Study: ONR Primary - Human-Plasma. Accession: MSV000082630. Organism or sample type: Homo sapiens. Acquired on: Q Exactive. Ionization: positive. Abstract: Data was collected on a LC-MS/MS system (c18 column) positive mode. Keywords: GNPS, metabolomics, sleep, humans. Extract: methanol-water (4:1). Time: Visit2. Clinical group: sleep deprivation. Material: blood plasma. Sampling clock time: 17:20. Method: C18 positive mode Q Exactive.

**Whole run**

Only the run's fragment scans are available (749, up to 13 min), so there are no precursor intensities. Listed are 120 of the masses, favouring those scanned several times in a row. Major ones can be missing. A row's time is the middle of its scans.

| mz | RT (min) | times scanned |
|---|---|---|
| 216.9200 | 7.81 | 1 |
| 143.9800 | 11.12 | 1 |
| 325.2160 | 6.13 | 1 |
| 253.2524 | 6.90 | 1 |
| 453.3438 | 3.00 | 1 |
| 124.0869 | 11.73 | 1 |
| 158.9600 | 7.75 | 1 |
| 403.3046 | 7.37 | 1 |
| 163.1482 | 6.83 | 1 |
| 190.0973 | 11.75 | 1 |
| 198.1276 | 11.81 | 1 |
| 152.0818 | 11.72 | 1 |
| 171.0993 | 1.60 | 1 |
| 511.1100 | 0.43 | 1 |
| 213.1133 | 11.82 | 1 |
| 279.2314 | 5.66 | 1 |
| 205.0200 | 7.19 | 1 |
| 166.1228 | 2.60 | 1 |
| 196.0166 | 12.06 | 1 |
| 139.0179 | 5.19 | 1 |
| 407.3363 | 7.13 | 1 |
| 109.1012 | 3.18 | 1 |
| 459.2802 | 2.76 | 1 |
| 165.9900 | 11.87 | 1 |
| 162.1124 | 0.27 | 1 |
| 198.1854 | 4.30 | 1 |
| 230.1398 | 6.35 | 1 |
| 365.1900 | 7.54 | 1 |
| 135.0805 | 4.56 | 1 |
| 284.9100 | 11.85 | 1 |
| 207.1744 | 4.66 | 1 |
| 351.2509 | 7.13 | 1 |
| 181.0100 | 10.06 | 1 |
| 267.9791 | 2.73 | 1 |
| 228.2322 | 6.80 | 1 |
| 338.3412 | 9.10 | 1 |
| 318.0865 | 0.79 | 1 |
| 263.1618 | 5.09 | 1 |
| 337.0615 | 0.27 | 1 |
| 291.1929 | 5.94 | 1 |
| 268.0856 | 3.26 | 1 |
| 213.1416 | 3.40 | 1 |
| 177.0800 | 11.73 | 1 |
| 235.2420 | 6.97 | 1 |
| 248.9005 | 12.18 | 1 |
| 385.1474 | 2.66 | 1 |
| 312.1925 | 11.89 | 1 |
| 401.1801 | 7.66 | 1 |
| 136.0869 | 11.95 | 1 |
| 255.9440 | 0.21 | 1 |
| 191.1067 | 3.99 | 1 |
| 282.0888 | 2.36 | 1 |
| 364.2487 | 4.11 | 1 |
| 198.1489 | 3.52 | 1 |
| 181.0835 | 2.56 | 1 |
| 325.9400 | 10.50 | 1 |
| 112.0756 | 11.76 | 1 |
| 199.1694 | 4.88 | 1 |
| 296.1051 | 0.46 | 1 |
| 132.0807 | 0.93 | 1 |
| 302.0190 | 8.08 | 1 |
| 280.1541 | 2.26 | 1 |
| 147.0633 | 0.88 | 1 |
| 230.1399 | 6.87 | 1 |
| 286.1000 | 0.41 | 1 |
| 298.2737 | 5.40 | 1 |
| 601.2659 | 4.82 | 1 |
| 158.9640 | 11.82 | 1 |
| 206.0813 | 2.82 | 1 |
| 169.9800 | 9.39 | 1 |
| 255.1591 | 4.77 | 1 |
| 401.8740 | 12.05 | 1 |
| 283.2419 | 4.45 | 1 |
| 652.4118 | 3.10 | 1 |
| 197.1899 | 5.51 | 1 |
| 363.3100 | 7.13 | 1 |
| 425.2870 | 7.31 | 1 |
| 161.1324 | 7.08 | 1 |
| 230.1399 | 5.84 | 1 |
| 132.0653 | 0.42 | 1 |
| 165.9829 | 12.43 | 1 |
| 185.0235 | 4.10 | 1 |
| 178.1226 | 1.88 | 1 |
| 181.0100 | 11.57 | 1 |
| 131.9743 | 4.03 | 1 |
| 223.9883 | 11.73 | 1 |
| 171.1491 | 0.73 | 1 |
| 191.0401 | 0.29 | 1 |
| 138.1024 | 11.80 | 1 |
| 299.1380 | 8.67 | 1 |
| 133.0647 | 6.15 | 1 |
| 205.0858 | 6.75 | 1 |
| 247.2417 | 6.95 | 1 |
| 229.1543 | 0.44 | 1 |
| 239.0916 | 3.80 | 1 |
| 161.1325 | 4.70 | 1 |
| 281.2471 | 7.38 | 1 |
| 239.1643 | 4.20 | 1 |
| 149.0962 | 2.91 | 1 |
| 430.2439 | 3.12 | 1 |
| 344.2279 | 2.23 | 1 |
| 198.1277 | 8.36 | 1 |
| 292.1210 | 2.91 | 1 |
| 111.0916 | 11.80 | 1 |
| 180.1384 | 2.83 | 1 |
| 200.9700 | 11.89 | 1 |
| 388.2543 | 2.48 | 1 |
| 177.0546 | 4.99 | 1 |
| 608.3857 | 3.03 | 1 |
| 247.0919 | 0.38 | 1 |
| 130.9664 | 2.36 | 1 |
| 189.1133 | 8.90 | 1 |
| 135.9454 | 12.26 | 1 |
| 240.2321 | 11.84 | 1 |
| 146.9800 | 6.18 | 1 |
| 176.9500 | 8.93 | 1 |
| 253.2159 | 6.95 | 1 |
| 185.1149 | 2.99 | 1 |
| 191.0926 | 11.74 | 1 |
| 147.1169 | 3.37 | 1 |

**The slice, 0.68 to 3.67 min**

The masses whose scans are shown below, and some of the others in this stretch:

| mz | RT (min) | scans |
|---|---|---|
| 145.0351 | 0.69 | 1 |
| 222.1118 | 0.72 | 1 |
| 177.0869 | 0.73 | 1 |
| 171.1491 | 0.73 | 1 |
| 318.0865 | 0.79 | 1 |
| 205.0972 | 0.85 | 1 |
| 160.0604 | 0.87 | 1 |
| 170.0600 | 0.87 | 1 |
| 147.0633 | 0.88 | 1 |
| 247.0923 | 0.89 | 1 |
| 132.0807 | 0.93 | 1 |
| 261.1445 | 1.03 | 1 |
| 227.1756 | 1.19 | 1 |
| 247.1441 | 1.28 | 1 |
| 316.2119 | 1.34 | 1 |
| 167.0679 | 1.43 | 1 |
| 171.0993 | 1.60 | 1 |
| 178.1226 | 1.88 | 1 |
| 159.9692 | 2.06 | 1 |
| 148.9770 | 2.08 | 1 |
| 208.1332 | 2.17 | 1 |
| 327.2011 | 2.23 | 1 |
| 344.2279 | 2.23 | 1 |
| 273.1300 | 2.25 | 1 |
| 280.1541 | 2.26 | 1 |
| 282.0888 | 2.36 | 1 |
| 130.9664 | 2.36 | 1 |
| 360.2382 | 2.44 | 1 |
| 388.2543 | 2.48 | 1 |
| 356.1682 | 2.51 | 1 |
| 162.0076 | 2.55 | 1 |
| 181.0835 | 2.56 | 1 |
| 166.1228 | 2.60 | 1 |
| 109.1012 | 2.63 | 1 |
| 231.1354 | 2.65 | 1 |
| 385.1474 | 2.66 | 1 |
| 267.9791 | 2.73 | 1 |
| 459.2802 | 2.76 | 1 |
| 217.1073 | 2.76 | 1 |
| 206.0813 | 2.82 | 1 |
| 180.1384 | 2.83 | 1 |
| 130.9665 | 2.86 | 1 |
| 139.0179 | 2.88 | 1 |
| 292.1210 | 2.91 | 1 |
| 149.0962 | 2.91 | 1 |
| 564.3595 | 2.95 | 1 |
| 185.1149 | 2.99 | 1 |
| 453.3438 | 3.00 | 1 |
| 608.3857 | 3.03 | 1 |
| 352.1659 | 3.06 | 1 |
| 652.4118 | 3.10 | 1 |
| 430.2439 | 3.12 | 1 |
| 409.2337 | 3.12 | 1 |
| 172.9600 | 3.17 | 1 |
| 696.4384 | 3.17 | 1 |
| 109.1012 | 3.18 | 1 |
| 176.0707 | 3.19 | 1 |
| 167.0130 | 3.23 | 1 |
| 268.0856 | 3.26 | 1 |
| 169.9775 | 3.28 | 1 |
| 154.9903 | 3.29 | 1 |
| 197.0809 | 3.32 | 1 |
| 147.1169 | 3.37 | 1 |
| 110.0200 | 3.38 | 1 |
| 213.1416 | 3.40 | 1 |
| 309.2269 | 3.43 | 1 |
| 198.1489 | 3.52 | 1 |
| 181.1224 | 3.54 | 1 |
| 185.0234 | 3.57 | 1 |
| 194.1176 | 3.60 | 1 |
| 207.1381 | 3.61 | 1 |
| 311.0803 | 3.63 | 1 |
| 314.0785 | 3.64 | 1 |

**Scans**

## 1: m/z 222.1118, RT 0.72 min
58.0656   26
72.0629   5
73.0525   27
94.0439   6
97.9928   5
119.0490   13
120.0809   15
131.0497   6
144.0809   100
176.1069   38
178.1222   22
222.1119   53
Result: Ion formula C12H16NO3+; adduct and structure open.
Structure candidates for C12H17NO4 [M+H-H2O]+, most likely first: CC(NC(Cc1ccccc1)C(=O)O)C(O)O (18%); other (82%)
Annotated peaks: 58.0656 = C3H8N+; 119.0490 = C8H7O+; 120.0809 = C8H10N+; 131.0497 = C9H7O+ (loss of C3H9NO2); 144.0809 = C10H10N+ (loss of C2H6O3); 176.1069 = C11H14NO+ (loss of CH2O2); 178.1222 = C11H16NO+ (loss of CO2); 222.1119 = C12H16NO3+ precursor

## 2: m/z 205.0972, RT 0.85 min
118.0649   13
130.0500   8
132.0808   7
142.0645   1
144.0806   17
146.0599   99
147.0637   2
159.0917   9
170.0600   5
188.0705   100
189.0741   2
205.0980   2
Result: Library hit: Tryptophan; C11H12N2O2; [M+H]+; NC(Cc1c[nH]c2ccccc12)C(=O)O. The spectrum does not separate it from O=C(O)CNCc1c[nH]c2ccccc12.
Annotated peaks: 118.0649 = C8H8N+ (loss of C3H5NO2); 132.0808 = C9H10N+ (loss of C2H3NO2); 142.0645 = C10H8N+ (loss of CH5NO2); 144.0806 = C10H10N+ (loss of CH3NO2); 146.0599 = C9H8NO+ (loss of C2H5NO); 159.0917 = C10H11N2+ (loss of CH2O2); 170.0600 = C11H8NO+ (loss of H2O + NH3); 188.0705 = C11H10NO2+ (loss of NH3); 205.0980 = C11H13N2O2+ precursor

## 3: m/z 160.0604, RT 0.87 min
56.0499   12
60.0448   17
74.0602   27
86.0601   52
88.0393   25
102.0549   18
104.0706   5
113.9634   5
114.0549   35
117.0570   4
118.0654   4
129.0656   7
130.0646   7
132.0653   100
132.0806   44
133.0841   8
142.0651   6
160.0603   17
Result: Ion formula C6H10NO4+; adduct and structure open. May be an in-source fragment.
Annotated peaks: 56.0499 = C3H6N+; 60.0448 = C2H6NO+; 74.0602 = C3H8NO+ (loss of C3H2O3); 86.0601 = C4H8NO+ (loss of C2H2O3); 88.0393 = C3H6NO2+ (loss of C3H4O2); 102.0549 = C4H8NO2+ (loss of C2H2O2); 104.0706 = C4H10NO2+ (loss of C2O2); 114.0549 = C5H8NO2+ (loss of CH2O2); 132.0653 = C5H10NO3+ (loss of CO); 160.0603 = C6H10NO4+ precursor

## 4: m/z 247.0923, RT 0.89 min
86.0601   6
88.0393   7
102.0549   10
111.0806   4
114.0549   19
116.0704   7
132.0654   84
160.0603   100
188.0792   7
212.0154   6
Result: Ion formula C9H15N2O6+; adduct and structure open. Class: Carboxylic acids and derivatives.
Structure candidates, most likely first: O=C(O)CN(CO)CCN(CC(=O)O)CC(=O)O as [M+H-H2O]+ (17%); C=[N+](CCN(CC(=O)O)CC(=O)O)CC(=O)O as [M]+ (6%); other (77%)
Annotated peaks: 86.0601 = C4H8NO+; 88.0393 = C3H6NO2+; 102.0549 = C4H8NO2+; 111.0806 = C7H11O+; 114.0549 = C5H8NO2+; 116.0704 = C5H10NO2+; 132.0654 = C5H10NO3+; 160.0603 = C6H10NO4+ (loss of C3H5NO2)

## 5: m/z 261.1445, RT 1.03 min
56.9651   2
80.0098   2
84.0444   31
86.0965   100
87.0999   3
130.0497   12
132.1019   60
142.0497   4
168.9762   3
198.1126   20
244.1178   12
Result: Neutral formula C11H20N2O5 ([M+H]+); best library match gamma-Glutamylleucine, SMILES C(C(C)C)C(NC(=O)CCC(N)C(=O)O)C(=O)O. No standard was run, so an isomer is possible.
Annotated peaks: 84.0444 = C4H6NO+; 86.0965 = C5H12N+; 130.0497 = C5H8NO3+; 132.1019 = C6H14NO2+; 142.0497 = C6H8NO3+; 198.1126 = C10H16NO3+ (loss of CH5NO2); 244.1178 = C11H18NO5+ (loss of NH3)

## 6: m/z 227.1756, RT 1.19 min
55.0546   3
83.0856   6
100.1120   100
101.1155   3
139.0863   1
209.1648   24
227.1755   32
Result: Ion formula C12H23N2O2+; adduct and structure open.
Annotated peaks: 83.0856 = C6H11+; 100.1120 = C6H14N+; 209.1648 = C12H21N2O+ (loss of H2O); 227.1755 = C12H23N2O2+ precursor

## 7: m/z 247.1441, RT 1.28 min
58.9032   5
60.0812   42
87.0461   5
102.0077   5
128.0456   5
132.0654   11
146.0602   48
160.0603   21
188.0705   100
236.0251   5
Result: Ion formula C14H19N2O2+; adduct and structure open.
Annotated peaks: 60.0812 = C3H10N+; 146.0602 = C9H8NO+; 188.0705 = C11H10NO2+ (loss of C3H9N)

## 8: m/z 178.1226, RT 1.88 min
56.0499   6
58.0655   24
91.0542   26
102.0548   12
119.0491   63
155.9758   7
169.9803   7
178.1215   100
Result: Ion formula C11H16NO+; adduct and structure open.
Structure candidates for C11H16NO [M]+, most likely first: (3-formylphenyl)methyl-trimethylazanium, C[N+](C)(C)Cc1cccc(C=O)c1 (34%); (2-formylphenyl)methyl-trimethylazanium, C[N+](C)(C)Cc1ccccc1C=O (27%); trimethyl(phenacyl)azanium, C[N+](C)(C)CC(=O)c1ccccc1 (16%); (4-formylphenyl)methyl-trimethylazanium, C[N+](C)(C)Cc1ccc(C=O)cc1 (4%); other (19%)
Annotated peaks: 56.0499 = C3H6N+; 58.0655 = C3H8N+; 91.0542 = C7H7+ (loss of C4H9NO); 119.0491 = C8H7O+ (loss of C3H9N); 178.1215 = C11H16NO+ precursor

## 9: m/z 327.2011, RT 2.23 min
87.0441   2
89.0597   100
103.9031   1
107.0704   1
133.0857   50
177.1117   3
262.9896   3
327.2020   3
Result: [M+H]+ of C14H30O8: heptaethylene glycol, OCCOCCOCCOCCOCCOCCOCCO.
Structure candidates for C14H30O8 [M+H]+, most likely first: heptaethylene glycol, OCCOCCOCCOCCOCCOCCOCCO (97%); other (3%)
Annotated peaks: 89.0597 = C4H9O2+ from *CCOCCO; 133.0857 = C6H13O3+ from *CCOCCOCCO; 327.2020 = C14H31O8+ precursor

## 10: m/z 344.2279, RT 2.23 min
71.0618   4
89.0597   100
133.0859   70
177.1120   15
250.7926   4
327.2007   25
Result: Appears at about the same time as scan 9, and the two masses fit one molecule, C14H30O8, as [M+H]+ there and [M+NH4]+ here. [M+NH4]+ of C14H30O8: heptaethylene glycol, OCCOCCOCCOCCOCCOCCOCCO.
Structure candidates for C14H30O8 [M+NH4]+, most likely first: heptaethylene glycol, OCCOCCOCCOCCOCCOCCOCCO (96%); other (4%)
Annotated peaks: 89.0597 = C4H9O2+ from *CCOCCO; 133.0859 = C6H13O3+ from *CCOCCOCCO; 177.1120 = C8H17O4+ from *CCOCCOCCOCCO; 327.2007 = C14H31O8+ (loss of NH3)

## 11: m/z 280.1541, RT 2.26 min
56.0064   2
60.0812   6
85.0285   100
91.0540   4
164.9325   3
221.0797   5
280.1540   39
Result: Ion formula C15H22NO4+; adduct and structure open.
Annotated peaks: 60.0812 = C3H10N+; 85.0285 = C4H5O2+; 221.0797 = C12H13O4+ (loss of C3H9N); 280.1540 = C15H22NO4+ precursor

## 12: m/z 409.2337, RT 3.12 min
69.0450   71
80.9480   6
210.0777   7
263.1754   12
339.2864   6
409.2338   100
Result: Mass differences fit C6H10O4 to 263.1754. Small ions: 69.0450 C3H5N2+. Candidate ion formulas, none certain: C21H33N2O6+ 0.10.

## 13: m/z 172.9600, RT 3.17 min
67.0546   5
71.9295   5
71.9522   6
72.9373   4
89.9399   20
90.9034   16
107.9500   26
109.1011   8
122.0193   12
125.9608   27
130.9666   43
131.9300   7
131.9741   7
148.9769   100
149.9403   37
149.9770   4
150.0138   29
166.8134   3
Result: Likely inorganic or metal-containing ion.

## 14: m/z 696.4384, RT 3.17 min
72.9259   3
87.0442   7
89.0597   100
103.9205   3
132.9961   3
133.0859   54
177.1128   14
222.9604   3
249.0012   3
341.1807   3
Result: [M+NH4]+ of C30H62O16, probably HO-PEG15-OH, OCCOCCOCCOCCOCCOCCOCCOCCOCCOCCOCCOCCOCCOCCOCCO.
Structure candidates for C30H62O16 [M+NH4]+, most likely first: HO-PEG15-OH, OCCOCCOCCOCCOCCOCCOCCOCCOCCOCCOCCOCCOCCOCCOCCO (88%); other (12%)
Annotated peaks: 87.0442 = C4H7O2+; 89.0597 = C4H9O2+ from *CCOCCO; 133.0859 = C6H13O3+ from *CCOCCOCCO; 177.1128 = C8H17O4+ from *CCOCCOCCOCCO

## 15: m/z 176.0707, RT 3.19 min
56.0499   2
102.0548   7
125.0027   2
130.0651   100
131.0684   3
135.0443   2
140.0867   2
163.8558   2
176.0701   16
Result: [M+H]+ of C10H9NO2, probably Indole-3-acetic acid, O=C(O)Cc1c[nH]c2ccccc12.
Structure candidates for C10H9NO2 [M+H]+, most likely first: Indole-3-acetic acid, O=C(O)Cc1c[nH]c2ccccc12 (76%); other (24%)
Annotated peaks: 130.0651 = C9H8N+ indolylmethyl (quinolinium); 176.0701 = C10H10NO2+ precursor

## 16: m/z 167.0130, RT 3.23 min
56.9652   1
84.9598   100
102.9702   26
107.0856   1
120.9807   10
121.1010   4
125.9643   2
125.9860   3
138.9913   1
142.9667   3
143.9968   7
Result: Likely inorganic or metal-containing ion.

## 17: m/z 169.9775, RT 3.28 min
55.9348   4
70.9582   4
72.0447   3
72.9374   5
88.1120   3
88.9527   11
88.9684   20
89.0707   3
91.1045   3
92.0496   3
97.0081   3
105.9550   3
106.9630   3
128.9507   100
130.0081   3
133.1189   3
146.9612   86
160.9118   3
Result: Likely inorganic or metal-containing ion.

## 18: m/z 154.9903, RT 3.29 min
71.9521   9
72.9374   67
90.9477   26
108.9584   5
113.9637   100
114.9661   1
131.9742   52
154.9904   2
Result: Likely inorganic or metal-containing ion.

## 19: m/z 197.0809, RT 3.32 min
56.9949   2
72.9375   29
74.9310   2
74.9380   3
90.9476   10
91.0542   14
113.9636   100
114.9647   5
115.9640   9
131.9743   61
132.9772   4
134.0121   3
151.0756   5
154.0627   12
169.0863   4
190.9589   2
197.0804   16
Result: Likely formula C10H12O4 ([M+H]+, ion C10H13O4+). Some main peaks are unassigned, so the spectrum may be mixed.

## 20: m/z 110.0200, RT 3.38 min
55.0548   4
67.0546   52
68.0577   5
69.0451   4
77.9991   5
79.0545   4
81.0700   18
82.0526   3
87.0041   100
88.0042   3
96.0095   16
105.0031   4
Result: Likely inorganic or metal-containing ion. A better scan would help confirm this.

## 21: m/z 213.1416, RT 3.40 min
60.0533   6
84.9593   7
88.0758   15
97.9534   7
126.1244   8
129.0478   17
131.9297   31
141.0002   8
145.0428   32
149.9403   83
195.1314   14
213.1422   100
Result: Mass differences fit H2O to 195.1314.

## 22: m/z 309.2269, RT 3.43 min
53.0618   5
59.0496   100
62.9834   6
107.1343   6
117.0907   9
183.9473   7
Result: [M+H]+ of C15H32O6, probably PPG (5), CC(O)COC(C)COC(C)COC(C)COC(C)CO.
Structure candidates for C15H32O6 [M+H]+, most likely first: PPG (5), CC(O)COC(C)COC(C)COC(C)COC(C)CO (71%); other (29%)
Annotated peaks: 59.0496 = C3H7O+; 117.0907 = C6H13O2+

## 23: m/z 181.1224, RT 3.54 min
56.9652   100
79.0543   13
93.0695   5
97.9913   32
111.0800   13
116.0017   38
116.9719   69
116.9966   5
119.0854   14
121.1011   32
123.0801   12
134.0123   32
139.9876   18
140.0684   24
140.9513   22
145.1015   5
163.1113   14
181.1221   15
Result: Ion formula C11H17O2+; adduct and structure open. Another ion of the same compound would help confirm this. Some main peaks are unassigned, so the spectrum may be mixed.

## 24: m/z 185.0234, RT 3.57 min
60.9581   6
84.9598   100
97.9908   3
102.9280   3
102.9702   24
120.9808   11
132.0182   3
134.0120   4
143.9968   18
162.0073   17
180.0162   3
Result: Likely calcium adduct ion: CaC5H9N2O3+.

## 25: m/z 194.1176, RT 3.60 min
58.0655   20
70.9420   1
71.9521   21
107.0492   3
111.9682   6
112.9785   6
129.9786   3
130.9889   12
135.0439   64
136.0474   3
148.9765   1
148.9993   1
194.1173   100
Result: Likely formula C11H16NO2 ([M]+, ion C11H16NO2+).
Structure candidates for C11H16NO2 [M]+, most likely first: (4-carboxyphenyl)methyl-trimethylazanium, C[N+](C)(C)Cc1ccc(C(=O)O)cc1 (48%); (3-carboxyphenyl)methyl-trimethylazanium, C[N+](C)(C)Cc1cccc(C(=O)O)c1 (3%); other (49%)
Annotated peaks: 58.0655 = C3H8N+; 107.0492 = C7H7O+ (loss of C4H9NO); 135.0439 = C8H7O2+ (loss of C3H9N); 194.1173 = C11H16NO2+ precursor

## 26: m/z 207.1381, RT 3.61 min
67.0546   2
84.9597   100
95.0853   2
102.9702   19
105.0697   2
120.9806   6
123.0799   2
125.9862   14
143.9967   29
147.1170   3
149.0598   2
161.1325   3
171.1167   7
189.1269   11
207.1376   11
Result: Best ion formula, uncertain: C13H19O2+. Another ion of the same compound would help confirm this. Some main peaks are unassigned, so the spectrum may be mixed.

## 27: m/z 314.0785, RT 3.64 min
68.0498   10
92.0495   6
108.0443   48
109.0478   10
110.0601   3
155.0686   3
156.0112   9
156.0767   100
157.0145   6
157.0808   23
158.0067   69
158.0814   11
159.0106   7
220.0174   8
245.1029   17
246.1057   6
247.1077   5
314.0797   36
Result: Small ions: 158.0814 C7H12NO3+, 156.0767 C6H10N3O2+, 108.0443 C6H6NO+, 92.0495 C6H6N+, 68.0498 C4H6N+.

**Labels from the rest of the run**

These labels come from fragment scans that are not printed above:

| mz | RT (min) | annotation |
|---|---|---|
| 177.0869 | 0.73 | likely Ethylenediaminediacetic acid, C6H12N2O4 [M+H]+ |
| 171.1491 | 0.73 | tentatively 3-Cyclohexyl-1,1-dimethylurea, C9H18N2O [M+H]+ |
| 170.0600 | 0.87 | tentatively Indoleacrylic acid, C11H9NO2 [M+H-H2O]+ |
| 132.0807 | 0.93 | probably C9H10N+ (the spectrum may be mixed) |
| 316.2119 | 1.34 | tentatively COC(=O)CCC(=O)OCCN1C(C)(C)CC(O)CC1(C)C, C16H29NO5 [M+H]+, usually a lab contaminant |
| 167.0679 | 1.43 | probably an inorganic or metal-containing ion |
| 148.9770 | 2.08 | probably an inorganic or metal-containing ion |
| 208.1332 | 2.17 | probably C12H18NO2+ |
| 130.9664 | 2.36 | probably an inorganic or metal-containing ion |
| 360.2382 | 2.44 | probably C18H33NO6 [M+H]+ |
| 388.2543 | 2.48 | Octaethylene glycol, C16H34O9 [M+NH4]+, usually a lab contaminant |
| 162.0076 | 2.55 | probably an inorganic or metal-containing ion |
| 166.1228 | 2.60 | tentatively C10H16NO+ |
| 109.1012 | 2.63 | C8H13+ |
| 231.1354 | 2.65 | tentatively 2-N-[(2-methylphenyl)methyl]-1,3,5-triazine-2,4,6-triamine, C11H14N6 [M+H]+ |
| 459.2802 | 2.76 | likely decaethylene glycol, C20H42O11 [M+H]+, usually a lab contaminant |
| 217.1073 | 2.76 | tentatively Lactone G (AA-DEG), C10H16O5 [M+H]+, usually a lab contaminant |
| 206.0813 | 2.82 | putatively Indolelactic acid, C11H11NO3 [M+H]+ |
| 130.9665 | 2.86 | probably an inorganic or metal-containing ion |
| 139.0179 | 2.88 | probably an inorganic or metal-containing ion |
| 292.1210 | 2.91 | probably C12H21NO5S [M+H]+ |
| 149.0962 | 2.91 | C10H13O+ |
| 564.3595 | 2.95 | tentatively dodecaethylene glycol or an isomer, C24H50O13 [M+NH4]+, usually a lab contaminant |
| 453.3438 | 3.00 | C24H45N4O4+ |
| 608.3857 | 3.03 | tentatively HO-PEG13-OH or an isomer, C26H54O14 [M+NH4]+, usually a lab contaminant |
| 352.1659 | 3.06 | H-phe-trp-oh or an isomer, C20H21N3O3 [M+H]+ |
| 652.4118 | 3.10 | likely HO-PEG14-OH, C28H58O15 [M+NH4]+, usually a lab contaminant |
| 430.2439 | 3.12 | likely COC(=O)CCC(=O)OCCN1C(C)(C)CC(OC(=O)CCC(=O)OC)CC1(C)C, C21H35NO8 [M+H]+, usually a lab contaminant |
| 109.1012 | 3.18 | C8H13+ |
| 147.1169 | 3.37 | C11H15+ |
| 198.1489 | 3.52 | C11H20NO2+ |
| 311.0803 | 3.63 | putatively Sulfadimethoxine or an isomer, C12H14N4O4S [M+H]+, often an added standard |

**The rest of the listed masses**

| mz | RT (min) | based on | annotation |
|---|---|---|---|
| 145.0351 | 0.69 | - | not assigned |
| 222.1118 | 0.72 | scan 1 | C12H16NO3+ |
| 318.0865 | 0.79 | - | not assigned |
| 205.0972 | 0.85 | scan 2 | putatively Tryptophan or an isomer, C11H12N2O2 [M+H]+ |
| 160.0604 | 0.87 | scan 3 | C6H10NO4+ |
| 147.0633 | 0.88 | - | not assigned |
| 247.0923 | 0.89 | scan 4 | C9H15N2O6+ |
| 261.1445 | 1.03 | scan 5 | putatively gamma-Glutamylleucine or an isomer, C11H20N2O5 [M+H]+ |
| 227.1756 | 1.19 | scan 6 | C12H23N2O2+ |
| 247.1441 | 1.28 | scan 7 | C14H19N2O2+ |
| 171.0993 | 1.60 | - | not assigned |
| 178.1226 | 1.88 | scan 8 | C11H16NO+ |
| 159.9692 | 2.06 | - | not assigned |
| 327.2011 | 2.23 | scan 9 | heptaethylene glycol, C14H30O8 [M+H]+, usually a lab contaminant |
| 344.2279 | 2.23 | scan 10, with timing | probably [M+NH4]+ of the molecule that gives 327.2011 (heptaethylene glycol), usually a lab contaminant |
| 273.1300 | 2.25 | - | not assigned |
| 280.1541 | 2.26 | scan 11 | C15H22NO4+ |
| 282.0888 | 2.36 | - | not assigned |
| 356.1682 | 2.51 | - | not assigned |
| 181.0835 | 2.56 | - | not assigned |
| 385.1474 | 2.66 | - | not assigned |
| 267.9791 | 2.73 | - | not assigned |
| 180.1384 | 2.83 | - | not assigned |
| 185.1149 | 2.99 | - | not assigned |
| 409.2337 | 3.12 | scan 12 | not assigned |
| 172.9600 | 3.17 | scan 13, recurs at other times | probably an inorganic or metal-containing ion (perhaps background, or a peak's tail) |
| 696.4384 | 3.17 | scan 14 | likely HO-PEG15-OH, C30H62O16 [M+NH4]+, usually a lab contaminant |
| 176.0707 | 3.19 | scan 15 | likely Indole-3-acetic acid, C10H9NO2 [M+H]+ |
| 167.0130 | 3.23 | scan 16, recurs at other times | probably an inorganic or metal-containing ion (perhaps background, or a peak's tail) |
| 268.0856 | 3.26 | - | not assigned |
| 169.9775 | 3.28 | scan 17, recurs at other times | probably an inorganic or metal-containing ion (perhaps background, or a peak's tail) |
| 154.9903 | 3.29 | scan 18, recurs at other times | probably an inorganic or metal-containing ion (perhaps background, or a peak's tail) |
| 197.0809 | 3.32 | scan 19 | probably C10H12O4 [M+H]+ (the spectrum may be mixed) |
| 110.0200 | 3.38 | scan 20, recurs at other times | probably an inorganic or metal-containing ion (perhaps background, or a peak's tail) |
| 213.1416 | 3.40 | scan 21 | not assigned |
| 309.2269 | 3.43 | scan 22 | likely PPG (5), C15H32O6 [M+H]+, usually a lab contaminant |
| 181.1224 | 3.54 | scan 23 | probably C11H17O2+ (the spectrum may be mixed) |
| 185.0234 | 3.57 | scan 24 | probably a calcium adduct ion |
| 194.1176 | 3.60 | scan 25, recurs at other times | probably C11H16NO2 [M]+ (perhaps background, or a peak's tail) |
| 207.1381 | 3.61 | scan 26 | tentatively C13H19O2+ (the spectrum may be mixed) |
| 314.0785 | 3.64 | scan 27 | not assigned |

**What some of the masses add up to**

- At 2.23 min, 2 masses probably come from one molecule, heptaethylene glycol (C14H30O8), usually a lab contaminant: 327.2011 [M+H]+ and 344.2279 [M+NH4]+.